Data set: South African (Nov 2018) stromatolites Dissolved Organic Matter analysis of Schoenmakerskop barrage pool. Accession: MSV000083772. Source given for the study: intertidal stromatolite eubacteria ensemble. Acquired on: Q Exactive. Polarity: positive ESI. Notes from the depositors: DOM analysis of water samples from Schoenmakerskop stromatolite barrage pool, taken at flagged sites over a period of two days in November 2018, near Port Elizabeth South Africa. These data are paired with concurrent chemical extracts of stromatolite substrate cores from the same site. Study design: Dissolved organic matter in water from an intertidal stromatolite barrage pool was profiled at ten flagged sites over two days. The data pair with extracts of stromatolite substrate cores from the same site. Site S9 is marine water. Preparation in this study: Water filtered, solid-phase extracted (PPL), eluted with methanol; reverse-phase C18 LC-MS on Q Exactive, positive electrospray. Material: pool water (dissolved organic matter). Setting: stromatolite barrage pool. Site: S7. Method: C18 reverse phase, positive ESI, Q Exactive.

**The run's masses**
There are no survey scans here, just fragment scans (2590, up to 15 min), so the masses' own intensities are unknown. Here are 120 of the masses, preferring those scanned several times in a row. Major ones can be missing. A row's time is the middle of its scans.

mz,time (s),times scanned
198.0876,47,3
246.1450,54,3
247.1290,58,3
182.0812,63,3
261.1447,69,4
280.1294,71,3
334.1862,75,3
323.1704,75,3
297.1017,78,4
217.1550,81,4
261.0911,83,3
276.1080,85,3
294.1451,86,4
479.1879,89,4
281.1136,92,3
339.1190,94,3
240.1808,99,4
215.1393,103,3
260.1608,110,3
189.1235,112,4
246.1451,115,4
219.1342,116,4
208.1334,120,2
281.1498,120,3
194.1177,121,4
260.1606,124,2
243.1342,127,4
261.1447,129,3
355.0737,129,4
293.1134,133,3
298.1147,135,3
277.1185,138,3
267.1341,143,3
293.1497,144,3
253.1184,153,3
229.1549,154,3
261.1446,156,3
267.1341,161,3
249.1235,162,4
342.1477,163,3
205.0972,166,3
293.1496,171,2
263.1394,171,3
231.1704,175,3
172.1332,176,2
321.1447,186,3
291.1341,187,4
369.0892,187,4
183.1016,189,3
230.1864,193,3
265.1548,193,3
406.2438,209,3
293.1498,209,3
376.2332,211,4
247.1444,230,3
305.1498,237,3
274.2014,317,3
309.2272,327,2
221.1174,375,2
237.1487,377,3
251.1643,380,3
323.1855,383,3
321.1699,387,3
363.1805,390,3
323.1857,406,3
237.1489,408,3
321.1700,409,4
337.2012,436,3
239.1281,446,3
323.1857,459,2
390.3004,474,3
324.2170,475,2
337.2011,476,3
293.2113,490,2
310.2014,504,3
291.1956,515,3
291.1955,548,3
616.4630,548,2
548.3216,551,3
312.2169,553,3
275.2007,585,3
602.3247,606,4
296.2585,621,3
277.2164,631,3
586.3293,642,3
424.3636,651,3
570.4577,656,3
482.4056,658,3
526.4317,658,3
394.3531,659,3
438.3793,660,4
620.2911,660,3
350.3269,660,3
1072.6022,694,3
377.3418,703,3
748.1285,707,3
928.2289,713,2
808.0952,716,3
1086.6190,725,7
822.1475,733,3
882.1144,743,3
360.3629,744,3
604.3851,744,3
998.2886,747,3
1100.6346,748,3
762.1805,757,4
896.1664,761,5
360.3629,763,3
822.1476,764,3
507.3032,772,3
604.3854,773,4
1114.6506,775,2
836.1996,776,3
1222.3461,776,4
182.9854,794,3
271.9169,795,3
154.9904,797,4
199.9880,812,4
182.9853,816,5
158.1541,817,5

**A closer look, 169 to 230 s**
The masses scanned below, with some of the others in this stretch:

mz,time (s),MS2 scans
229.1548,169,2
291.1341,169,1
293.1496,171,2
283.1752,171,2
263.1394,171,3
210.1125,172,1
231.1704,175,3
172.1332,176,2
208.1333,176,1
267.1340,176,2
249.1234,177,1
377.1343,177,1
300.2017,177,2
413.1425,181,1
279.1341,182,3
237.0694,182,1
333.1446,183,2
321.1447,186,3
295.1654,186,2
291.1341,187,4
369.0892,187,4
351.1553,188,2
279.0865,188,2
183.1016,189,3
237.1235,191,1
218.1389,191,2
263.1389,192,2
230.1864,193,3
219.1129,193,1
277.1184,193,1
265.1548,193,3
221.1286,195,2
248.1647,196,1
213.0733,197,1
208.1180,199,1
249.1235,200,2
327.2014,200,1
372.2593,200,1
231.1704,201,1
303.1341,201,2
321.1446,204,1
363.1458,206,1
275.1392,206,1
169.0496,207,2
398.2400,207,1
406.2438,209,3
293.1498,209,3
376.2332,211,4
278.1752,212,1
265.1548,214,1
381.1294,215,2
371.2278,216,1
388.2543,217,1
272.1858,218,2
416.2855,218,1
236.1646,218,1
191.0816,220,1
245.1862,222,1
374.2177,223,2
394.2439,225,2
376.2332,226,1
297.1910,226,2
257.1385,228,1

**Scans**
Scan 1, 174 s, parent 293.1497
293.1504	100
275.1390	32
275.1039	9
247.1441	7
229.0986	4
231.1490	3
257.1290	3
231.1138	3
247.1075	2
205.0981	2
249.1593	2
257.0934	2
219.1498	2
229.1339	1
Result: The ion is C15H21N2O4+.
Peak formulas, by exact mass:
m/z 205.0981 C11H13N2O2+
m/z 219.1498 C13H19N2O+
m/z 229.1339 C14H17N2O+
m/z 231.1490 C14H19N2O+
m/z 247.1075 C13H15N2O3+
m/z 247.1441 C14H19N2O2+
m/z 249.1593 C14H21N2O2+
m/z 257.1290 C15H17N2O2+
m/z 275.1390 C15H19N2O3+
m/z 293.1504 C15H21N2O4+ (precursor)

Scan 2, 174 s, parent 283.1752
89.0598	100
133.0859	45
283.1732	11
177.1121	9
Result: Level 2: Hexaethylene glycol | C12H26O7 | [M+H]+ | OCCOCCOCCOCCOCCOCCO. Class: Organic oxygen compounds > Organooxygen compounds.
Peak formulas, by exact mass:
m/z 89.0598 C4H9O2+ (piece *CCOCCO)
m/z 177.1121 C8H17O4+ (piece *CCOCCOCCOCCO)
m/z 283.1732 C12H27O7+ (precursor)

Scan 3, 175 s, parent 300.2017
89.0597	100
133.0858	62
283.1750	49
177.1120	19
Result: Hexaethylene glycol, OCCOCCOCCOCCOCCOCCO; C12H26O7, [M+NH4]+. No standard was run.
Chance of each structure for C12H26O7 [M+NH4]+:
Hexaethylene glycol, OCCOCCOCCOCCOCCOCCO 95%
none of these 5%
Peak formulas, by exact mass:
m/z 89.0597 C4H9O2+ (piece *CCOCCO)
m/z 283.1750 C12H27O7+

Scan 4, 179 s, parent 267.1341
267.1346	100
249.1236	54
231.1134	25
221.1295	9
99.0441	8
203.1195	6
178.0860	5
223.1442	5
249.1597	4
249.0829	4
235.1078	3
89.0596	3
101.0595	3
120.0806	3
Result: C13H19N2O4+; most likely C13H18N2O4 as [M+H]+. No structure assigned.
Peak formulas, by exact mass:
m/z 89.0596 C4H9O2+
m/z 99.0441 C5H7O2+
m/z 101.0595 C5H9O2+
m/z 120.0806 C8H10N+
m/z 178.0860 C10H12NO2+
m/z 223.1442 C12H19N2O2+
m/z 231.1134 C13H15N2O2+
m/z 235.1078 C12H15N2O3+
m/z 249.1236 C13H17N2O3+
m/z 267.1346 C13H19N2O4+ (precursor)

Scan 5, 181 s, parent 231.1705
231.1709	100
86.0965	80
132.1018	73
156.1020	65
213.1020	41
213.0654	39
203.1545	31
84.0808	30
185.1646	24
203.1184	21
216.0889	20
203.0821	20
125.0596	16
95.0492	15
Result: C11H23N2O3+; most likely C11H22N2O3 as [M+H]+. No structure assigned.
Peak formulas, by exact mass:
m/z 84.0808 C5H10N+
m/z 86.0965 C5H12N+
m/z 95.0492 C6H7O+
m/z 125.0596 C7H9O2+
m/z 132.1018 C6H14NO2+
m/z 156.1020 C8H14NO2+
m/z 185.1646 C10H21N2O+
m/z 231.1709 C11H23N2O3+ (precursor)

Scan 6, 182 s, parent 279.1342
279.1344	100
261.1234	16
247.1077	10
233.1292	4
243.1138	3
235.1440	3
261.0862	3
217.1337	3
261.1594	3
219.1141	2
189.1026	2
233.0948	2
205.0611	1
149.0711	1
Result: Best ion formula, uncertain: C14H19N2O4+.
Peak formulas, by exact mass:
m/z 149.0711 C8H9N2O+
m/z 189.1026 C11H13N2O+
m/z 205.0611 C10H9N2O3+
m/z 217.1337 C13H17N2O+
m/z 233.1292 C13H17N2O2+
m/z 235.1440 C13H19N2O2+
m/z 247.1077 C13H15N2O3+
m/z 261.1234 C14H17N2O3+
m/z 279.1344 C14H19N2O4+ (precursor)

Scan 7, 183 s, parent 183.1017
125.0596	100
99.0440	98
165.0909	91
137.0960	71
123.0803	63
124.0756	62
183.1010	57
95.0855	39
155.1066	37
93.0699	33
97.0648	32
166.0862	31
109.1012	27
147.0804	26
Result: The ion is C10H15O3+.
Peak formulas, by exact mass:
m/z 93.0699 C7H9+
m/z 95.0855 C7H11+
m/z 97.0648 C6H9O+
m/z 99.0440 C5H7O2+
m/z 109.1012 C8H13+
m/z 125.0596 C7H9O2+
m/z 137.0960 C9H13O+
m/z 147.0804 C10H11O+
m/z 155.1066 C9H15O2+
m/z 165.0909 C10H13O2+
m/z 183.1010 C10H15O3+ (precursor)

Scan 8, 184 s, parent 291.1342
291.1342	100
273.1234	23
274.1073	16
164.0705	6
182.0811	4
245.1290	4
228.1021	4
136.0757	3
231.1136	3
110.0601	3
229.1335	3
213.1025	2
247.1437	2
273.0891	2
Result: The ion is C15H19N2O4+.
Peak formulas, by exact mass:
m/z 110.0601 C6H8NO+
m/z 136.0757 C8H10NO+
m/z 164.0705 C9H10NO2+
m/z 182.0811 C9H12NO3+
m/z 213.1025 C13H13N2O+
m/z 228.1021 C14H14NO2+
m/z 229.1335 C14H17N2O+
m/z 231.1136 C13H15N2O2+
m/z 245.1290 C14H17N2O2+
m/z 247.1437 C14H19N2O2+
m/z 273.1234 C15H17N2O3+
m/z 274.1073 C15H16NO4+
m/z 291.1342 C15H19N2O4+ (precursor)

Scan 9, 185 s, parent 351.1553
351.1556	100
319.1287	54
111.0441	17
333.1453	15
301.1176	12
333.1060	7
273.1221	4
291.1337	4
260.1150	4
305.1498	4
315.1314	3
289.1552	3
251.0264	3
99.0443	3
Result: The ion is C17H23N2O6+.
Peak formulas, by exact mass:
m/z 99.0443 C5H7O2+
m/z 111.0441 C6H7O2+
m/z 289.1552 C16H21N2O3+
m/z 291.1337 C15H19N2O4+
m/z 301.1176 C16H17N2O4+
m/z 305.1498 C16H21N2O4+
m/z 319.1287 C16H19N2O5+
m/z 333.1453 C17H21N2O5+
m/z 351.1556 C17H23N2O6+ (precursor)

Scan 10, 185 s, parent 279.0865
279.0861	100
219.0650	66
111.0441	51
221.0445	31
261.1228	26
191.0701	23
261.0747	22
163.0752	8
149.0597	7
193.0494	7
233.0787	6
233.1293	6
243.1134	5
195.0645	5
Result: The ion is C14H15O6+.
Peak formulas, by exact mass:
m/z 111.0441 C6H7O2+
m/z 149.0597 C9H9O2+
m/z 163.0752 C10H11O2+
m/z 191.0701 C11H11O3+
m/z 193.0494 C10H9O4+
m/z 195.0645 C10H11O4+
m/z 219.0650 C12H11O4+
m/z 221.0445 C11H9O5+
m/z 261.0747 C14H13O5+
m/z 279.0861 C14H15O6+ (precursor)

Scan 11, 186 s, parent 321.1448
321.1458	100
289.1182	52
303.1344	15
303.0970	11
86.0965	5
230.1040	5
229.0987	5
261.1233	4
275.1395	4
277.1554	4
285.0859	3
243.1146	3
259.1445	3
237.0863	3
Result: The ion is C16H21N2O5+.
Peak formulas, by exact mass:
m/z 86.0965 C5H12N+
m/z 237.0863 C11H13N2O4+
m/z 259.1445 C15H19N2O2+
m/z 261.1233 C14H17N2O3+
m/z 275.1395 C15H19N2O3+
m/z 277.1554 C15H21N2O3+
m/z 289.1182 C15H17N2O4+
m/z 303.1344 C16H19N2O4+
m/z 321.1458 C16H21N2O5+ (precursor)

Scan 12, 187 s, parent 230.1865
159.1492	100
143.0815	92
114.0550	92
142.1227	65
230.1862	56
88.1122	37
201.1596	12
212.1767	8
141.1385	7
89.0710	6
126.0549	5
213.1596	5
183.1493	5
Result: C11H24N3O2+; most likely C11H23N3O2 as [M+H]+. No structure assigned. Class: Carboxylic acids and derivatives.
Peak formulas, by exact mass:
m/z 88.1122 C5H14N+
m/z 89.0710 C3H9N2O+
m/z 114.0550 C5H8NO2+
m/z 126.0549 C6H8NO2+
m/z 141.1385 C8H17N2+
m/z 142.1227 C8H16NO+
m/z 143.0815 C6H11N2O2+
m/z 159.1492 C8H19N2O+
m/z 183.1493 C10H19N2O+
m/z 201.1596 C10H21N2O2+
m/z 213.1596 C11H21N2O2+
m/z 230.1862 C11H24N3O2+ (precursor)

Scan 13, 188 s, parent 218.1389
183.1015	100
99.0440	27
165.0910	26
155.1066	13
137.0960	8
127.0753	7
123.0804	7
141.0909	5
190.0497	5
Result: C10H20NO4+; most likely C10H16O4 as [M+NH4]+. No structure assigned.
Chance of each structure for C10H16O4 [M+NH4]+:
6,9-dioxo-decanoic acid, CC(=O)CCC(=O)CCCCC(=O)O 18%
none of these 82%
Peak formulas, by exact mass:
m/z 99.0440 C5H7O2+
m/z 127.0753 C7H11O2+
m/z 137.0960 C9H13O+
m/z 141.0909 C8H13O2+
m/z 155.1066 C9H15O2+
m/z 165.0910 C10H13O2+
m/z 183.1015 C10H15O3+

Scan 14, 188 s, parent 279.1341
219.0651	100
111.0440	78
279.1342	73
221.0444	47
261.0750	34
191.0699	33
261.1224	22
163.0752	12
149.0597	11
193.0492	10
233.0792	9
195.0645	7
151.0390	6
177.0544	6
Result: The ion is C14H19N2O4+.
Peak formulas, by exact mass:
m/z 111.0440 C6H7O2+
m/z 149.0597 C9H9O2+
m/z 151.0390 C8H7O3+
m/z 163.0752 C10H11O2+
m/z 177.0544 C10H9O3+
m/z 191.0699 C11H11O3+
m/z 193.0492 C10H9O4+
m/z 195.0645 C10H11O4+
m/z 219.0651 C12H11O4+
m/z 261.1224 C14H17N2O3+
m/z 279.1342 C14H19N2O4+ (precursor)

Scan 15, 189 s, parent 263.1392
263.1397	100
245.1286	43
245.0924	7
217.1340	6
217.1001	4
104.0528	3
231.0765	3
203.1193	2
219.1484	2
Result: The ion is C14H19N2O3+.
Peak formulas, by exact mass:
m/z 217.1340 C13H17N2O+
m/z 219.1484 C13H19N2O+
m/z 245.1286 C14H17N2O2+
m/z 263.1397 C14H19N2O3+ (precursor)

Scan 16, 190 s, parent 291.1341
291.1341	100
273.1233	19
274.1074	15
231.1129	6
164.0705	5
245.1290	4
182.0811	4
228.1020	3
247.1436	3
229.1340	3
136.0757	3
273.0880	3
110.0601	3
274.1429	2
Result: The ion is C15H19N2O4+.
Peak formulas, by exact mass:
m/z 110.0601 C6H8NO+
m/z 136.0757 C8H10NO+
m/z 164.0705 C9H10NO2+
m/z 182.0811 C9H12NO3+
m/z 228.1020 C14H14NO2+
m/z 229.1340 C14H17N2O+
m/z 231.1129 C13H15N2O2+
m/z 245.1290 C14H17N2O2+
m/z 247.1436 C14H19N2O2+
m/z 273.1233 C15H17N2O3+
m/z 274.1074 C15H16NO4+
m/z 291.1341 C15H19N2O4+ (precursor)

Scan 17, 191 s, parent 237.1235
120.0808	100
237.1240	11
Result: C12H17N2O3+; most likely C12H16N2O3 as [M+H]+. No structure assigned.
Chance of each structure for C12H16N2O3 [M+H]+:
2-(ethylcarbamoylamino)-3-phenylpropanoic acid, CCNC(=O)NC(Cc1ccccc1)C(=O)O 14%
Ala-phe, CC(N)C(=O)NC(Cc1ccccc1)C(=O)O 11%
beta-Ala-Phe, NCCC(=O)NC(Cc1ccccc1)C(=O)O 5%
none of these 70%
Peak formulas, by exact mass:
m/z 120.0808 C8H10N+
m/z 237.1240 C12H17N2O3+ (precursor)

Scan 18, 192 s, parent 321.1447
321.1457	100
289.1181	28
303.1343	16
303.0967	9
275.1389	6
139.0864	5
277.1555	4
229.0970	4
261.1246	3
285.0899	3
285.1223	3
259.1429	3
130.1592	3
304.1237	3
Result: The ion is C16H21N2O5+.
Peak formulas, by exact mass:
m/z 139.0864 C7H11N2O+
m/z 229.0970 C13H13N2O2+
m/z 275.1389 C15H19N2O3+
m/z 277.1555 C15H21N2O3+
m/z 285.1223 C16H17N2O3+
m/z 289.1181 C15H17N2O4+
m/z 303.1343 C16H19N2O4+
m/z 321.1457 C16H21N2O5+ (precursor)

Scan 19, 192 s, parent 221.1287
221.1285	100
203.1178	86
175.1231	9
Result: C12H17N2O2+; most likely C12H16N2O2 as [M+H]+. No structure assigned.
Peak formulas, by exact mass:
m/z 175.1231 C11H15N2+
m/z 203.1178 C12H15N2O+
m/z 221.1285 C12H17N2O2+ (precursor)

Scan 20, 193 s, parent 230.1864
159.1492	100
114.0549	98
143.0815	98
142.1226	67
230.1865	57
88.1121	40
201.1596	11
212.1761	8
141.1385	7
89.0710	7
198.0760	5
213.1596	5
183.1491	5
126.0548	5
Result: C11H24N3O2+; most likely C11H23N3O2 as [M+H]+. No structure assigned. Class: Carboxylic acids and derivatives.
Peak formulas, by exact mass:
m/z 88.1121 C5H14N+
m/z 89.0710 C3H9N2O+
m/z 114.0549 C5H8NO2+
m/z 126.0548 C6H8NO2+
m/z 141.1385 C8H17N2+
m/z 142.1226 C8H16NO+
m/z 143.0815 C6H11N2O2+
m/z 159.1492 C8H19N2O+
m/z 183.1491 C10H19N2O+
m/z 201.1596 C10H21N2O2+
m/z 212.1761 C11H22N3O+
m/z 213.1596 C11H21N2O2+
m/z 230.1865 C11H24N3O2+ (precursor)

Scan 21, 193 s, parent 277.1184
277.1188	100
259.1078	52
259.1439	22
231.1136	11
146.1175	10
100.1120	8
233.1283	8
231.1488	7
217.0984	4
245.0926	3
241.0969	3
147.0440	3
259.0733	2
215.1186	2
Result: The ion is C14H17N2O4+.
Peak formulas, by exact mass:
m/z 147.0440 C9H7O2+
m/z 215.1186 C13H15N2O+
m/z 231.1136 C13H15N2O2+
m/z 233.1283 C13H17N2O2+
m/z 241.0969 C14H13N2O2+
m/z 245.0926 C13H13N2O3+
m/z 259.1078 C14H15N2O3+
m/z 277.1188 C14H17N2O4+ (precursor)

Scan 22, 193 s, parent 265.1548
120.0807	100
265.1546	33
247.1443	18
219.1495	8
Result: C14H21N2O3+; most likely C14H20N2O3 as [M+H]+. No structure assigned. Class: Carboxylic acids and derivatives.
Chance of each structure for C14H20N2O3 [M+H]+:
Phenylalanylvaline, CC(C)C(NC(=O)C(N)Cc1ccccc1)C(=O)O 29%
none of these 71%
Peak formulas, by exact mass:
m/z 120.0807 C8H10N+
m/z 219.1495 C13H19N2O+
m/z 247.1443 C14H19N2O2+
m/z 265.1546 C14H21N2O3+ (precursor)

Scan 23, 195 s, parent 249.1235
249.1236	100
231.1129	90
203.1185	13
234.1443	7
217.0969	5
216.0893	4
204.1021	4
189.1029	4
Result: The ion is C13H17N2O3+.
Chance of each structure for C13H16N2O3 [M+H]+:
CC1=C(N2CC2)C(=O)C(CCO)=C(N2CC2)C1=O 7%
Cc1c(CO)c2c(n1C)C(=O)C=C(N(C)C)C2=O 7%
none of these 86%
Peak formulas, by exact mass:
m/z 189.1029 C11H13N2O+
m/z 203.1185 C12H15N2O+
m/z 204.1021 C12H14NO2+
m/z 217.0969 C12H13N2O2+
m/z 231.1129 C13H15N2O2+
m/z 249.1236 C13H17N2O3+ (precursor)

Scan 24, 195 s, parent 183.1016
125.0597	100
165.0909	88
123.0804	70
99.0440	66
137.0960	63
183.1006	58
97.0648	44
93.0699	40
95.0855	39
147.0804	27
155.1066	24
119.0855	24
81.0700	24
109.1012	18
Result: Comes out with scan 13, and the two masses fit one molecule, C10H16O4, as [M+NH4]+ there and [M+H-H2O]+ here. That would make the ion C10H15O3+.
Peak formulas, by exact mass:
m/z 81.0700 C6H9+
m/z 93.0699 C7H9+
m/z 95.0855 C7H11+
m/z 97.0648 C6H9O+
m/z 99.0440 C5H7O2+
m/z 109.1012 C8H13+
m/z 119.0855 C9H11+
m/z 125.0597 C7H9O2+
m/z 137.0960 C9H13O+
m/z 147.0804 C10H11O+
m/z 155.1066 C9H15O2+
m/z 165.0909 C10H13O2+
m/z 183.1006 C10H15O3+ (precursor)

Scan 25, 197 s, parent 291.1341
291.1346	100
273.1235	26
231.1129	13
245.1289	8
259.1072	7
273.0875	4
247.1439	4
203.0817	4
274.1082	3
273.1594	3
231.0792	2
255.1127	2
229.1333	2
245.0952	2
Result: The ion is C15H19N2O4+.
Peak formulas, by exact mass:
m/z 203.0817 C11H11N2O2+
m/z 229.1333 C14H17N2O+
m/z 231.1129 C13H15N2O2+
m/z 245.1289 C14H17N2O2+
m/z 247.1439 C14H19N2O2+
m/z 255.1127 C15H15N2O2+
m/z 259.1072 C14H15N2O3+
m/z 273.1235 C15H17N2O3+
m/z 274.1082 C15H16NO4+
m/z 291.1346 C15H19N2O4+ (precursor)

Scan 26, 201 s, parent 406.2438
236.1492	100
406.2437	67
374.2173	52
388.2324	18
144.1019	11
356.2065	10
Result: Best ion formula, uncertain: C19H36NO8+. Class: Fatty Acyls.
Peak formulas, by exact mass:
m/z 144.1019 C7H14NO2+
m/z 236.1492 C10H22NO5+
m/z 356.2065 C18H30NO6+
m/z 374.2173 C18H32NO7+
m/z 388.2324 C19H34NO7+
m/z 406.2437 C19H36NO8+ (precursor)

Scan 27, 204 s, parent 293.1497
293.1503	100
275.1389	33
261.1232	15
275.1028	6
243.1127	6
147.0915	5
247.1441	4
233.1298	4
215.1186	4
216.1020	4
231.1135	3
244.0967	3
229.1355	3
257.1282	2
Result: The ion is C15H21N2O4+.
Peak formulas, by exact mass:
m/z 147.0915 C9H11N2+
m/z 215.1186 C13H15N2O+
m/z 216.1020 C13H14NO2+
m/z 231.1135 C13H15N2O2+
m/z 243.1127 C14H15N2O2+
m/z 244.0967 C14H14NO3+
m/z 247.1441 C14H19N2O2+
m/z 257.1282 C15H17N2O2+
m/z 261.1232 C14H17N2O3+
m/z 275.1389 C15H19N2O3+
m/z 293.1503 C15H21N2O4+ (precursor)

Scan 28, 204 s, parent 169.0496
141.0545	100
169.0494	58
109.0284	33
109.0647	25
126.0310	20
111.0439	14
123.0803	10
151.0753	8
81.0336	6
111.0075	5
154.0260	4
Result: The ion is C8H9O4+.
Peak formulas, by exact mass:
m/z 81.0336 C5H5O+
m/z 109.0284 C6H5O2+
m/z 111.0075 C5H3O3+
m/z 111.0439 C6H7O2+
m/z 126.0310 C6H6O3+•
m/z 141.0545 C7H9O3+
m/z 169.0494 C8H9O4+ (precursor)

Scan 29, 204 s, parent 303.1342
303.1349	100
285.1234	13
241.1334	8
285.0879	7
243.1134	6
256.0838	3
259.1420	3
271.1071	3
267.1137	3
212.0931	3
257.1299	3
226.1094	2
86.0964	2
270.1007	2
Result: The ion is C16H19N2O4+.
Peak formulas, by exact mass:
m/z 86.0964 C5H12N+
m/z 226.1094 C14H14N2O+•
m/z 241.1334 C15H17N2O+
m/z 243.1134 C14H15N2O2+
m/z 256.0838 C14H12N2O3+•
m/z 267.1137 C16H15N2O2+
m/z 270.1007 C15H14N2O3+•
m/z 271.1071 C15H15N2O3+
m/z 285.1234 C16H17N2O3+
m/z 303.1349 C16H19N2O4+ (precursor)

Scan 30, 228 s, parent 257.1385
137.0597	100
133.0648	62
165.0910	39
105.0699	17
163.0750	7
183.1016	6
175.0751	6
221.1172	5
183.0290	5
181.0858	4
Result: Tentatively 2-[4-(3-Hydroxypropyl)-2-methoxyphenoxy]-1,3-propanediol, COc1cc(CCCO)ccc1OC(CO)CO (C13H20O5, [M+H]+). Class: Phenol ethers.
Chance of each structure for C13H20O5 [M+H]+:
2-[4-(3-Hydroxypropyl)-2-methoxyphenoxy]-1,3-propanediol, COc1cc(CCCO)ccc1OC(CO)CO 64%
none of these 36%
Peak formulas, by exact mass:
m/z 105.0699 C8H9+
m/z 133.0648 C9H9O+
m/z 137.0597 C8H9O2+
m/z 163.0750 C10H11O2+
m/z 165.0910 C10H13O2+
m/z 175.0751 C11H11O2+
m/z 181.0858 C10H13O3+
m/z 183.1016 C10H15O3+
m/z 221.1172 C13H17O3+

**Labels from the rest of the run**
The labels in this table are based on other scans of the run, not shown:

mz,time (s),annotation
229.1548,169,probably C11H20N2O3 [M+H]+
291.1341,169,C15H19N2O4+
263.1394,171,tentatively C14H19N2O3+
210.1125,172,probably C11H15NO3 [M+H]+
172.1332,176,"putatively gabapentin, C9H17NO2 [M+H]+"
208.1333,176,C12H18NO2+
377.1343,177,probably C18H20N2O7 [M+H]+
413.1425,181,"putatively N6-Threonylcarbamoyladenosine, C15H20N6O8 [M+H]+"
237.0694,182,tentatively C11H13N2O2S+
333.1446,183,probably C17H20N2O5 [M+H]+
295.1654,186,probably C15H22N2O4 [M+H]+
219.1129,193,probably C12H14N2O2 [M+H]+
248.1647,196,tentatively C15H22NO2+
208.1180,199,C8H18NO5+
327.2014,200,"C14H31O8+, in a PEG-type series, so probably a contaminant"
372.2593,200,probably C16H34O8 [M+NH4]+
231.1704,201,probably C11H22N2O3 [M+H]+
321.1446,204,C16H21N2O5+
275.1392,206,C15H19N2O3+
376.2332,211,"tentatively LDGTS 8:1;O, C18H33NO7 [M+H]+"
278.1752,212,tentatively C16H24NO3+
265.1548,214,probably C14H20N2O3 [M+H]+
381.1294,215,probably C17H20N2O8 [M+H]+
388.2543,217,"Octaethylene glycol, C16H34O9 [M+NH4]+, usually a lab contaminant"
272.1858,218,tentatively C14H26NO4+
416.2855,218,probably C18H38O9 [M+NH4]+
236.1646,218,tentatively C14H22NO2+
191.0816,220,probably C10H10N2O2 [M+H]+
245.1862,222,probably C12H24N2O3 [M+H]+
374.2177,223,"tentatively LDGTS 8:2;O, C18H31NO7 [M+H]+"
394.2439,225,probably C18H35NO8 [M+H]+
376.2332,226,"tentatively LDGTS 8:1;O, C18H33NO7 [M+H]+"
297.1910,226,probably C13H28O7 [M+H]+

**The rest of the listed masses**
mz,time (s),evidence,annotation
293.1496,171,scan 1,C15H21N2O4+
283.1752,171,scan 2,"putatively Hexaethylene glycol, C12H26O7 [M+H]+, usually a lab contaminant"
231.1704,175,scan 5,probably C11H22N2O3 [M+H]+
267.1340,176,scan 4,probably C13H18N2O4 [M+H]+
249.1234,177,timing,probably [M+H-H2O]+ of the molecule that gives 267.1340 (C13H18N2O4)
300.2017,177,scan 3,"Hexaethylene glycol, C12H26O7 [M+NH4]+, usually a lab contaminant"
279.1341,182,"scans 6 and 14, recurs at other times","tentatively C14H19N2O4+ (perhaps background, or a peak's tail)"
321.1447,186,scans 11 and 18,C16H21N2O5+
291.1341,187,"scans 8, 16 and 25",C15H19N2O4+
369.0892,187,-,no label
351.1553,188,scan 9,C17H23N2O6+
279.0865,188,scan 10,C14H15O6+
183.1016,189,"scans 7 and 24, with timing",probably [M+H-H2O]+ of the molecule that gives 218.1389 (C10H16O4)
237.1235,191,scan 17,probably C12H16N2O3 [M+H]+
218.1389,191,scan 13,probably C10H16O4 [M+NH4]+
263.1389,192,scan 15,C14H19N2O3+
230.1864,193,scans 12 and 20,probably C11H23N3O2 [M+H]+
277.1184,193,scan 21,C14H17N2O4+
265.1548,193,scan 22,probably C14H20N2O3 [M+H]+
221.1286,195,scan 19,probably C12H16N2O2 [M+H]+
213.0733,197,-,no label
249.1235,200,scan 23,C13H17N2O3+
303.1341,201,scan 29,C16H19N2O4+
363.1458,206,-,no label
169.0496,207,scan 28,C8H9O4+
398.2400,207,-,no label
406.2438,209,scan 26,tentatively C19H36NO8+
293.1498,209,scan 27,C15H21N2O4+
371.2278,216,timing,"probably [M+H]+ of the molecule that gives 388.2543 (Octaethylene glycol), usually a lab contaminant"
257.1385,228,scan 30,"tentatively 2-[4-(3-Hydroxypropyl)-2-methoxyphenoxy]-1,3-propanediol, C13H20O5 [M+H]+"

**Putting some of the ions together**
- At 176 s, 2 masses probably come from one molecule, C13H18N2O4: 267.1340 [M+H]+ and 249.1234 [M+H-H2O]+.
- At 191 s, 2 masses probably come from one molecule, C10H16O4: 218.1389 [M+NH4]+ and 183.1016 [M+H-H2O]+.
- At 217 s, 2 masses probably come from one molecule, Octaethylene glycol (C16H34O9), usually a lab contaminant: 388.2543 [M+NH4]+ and 371.2278 [M+H]+.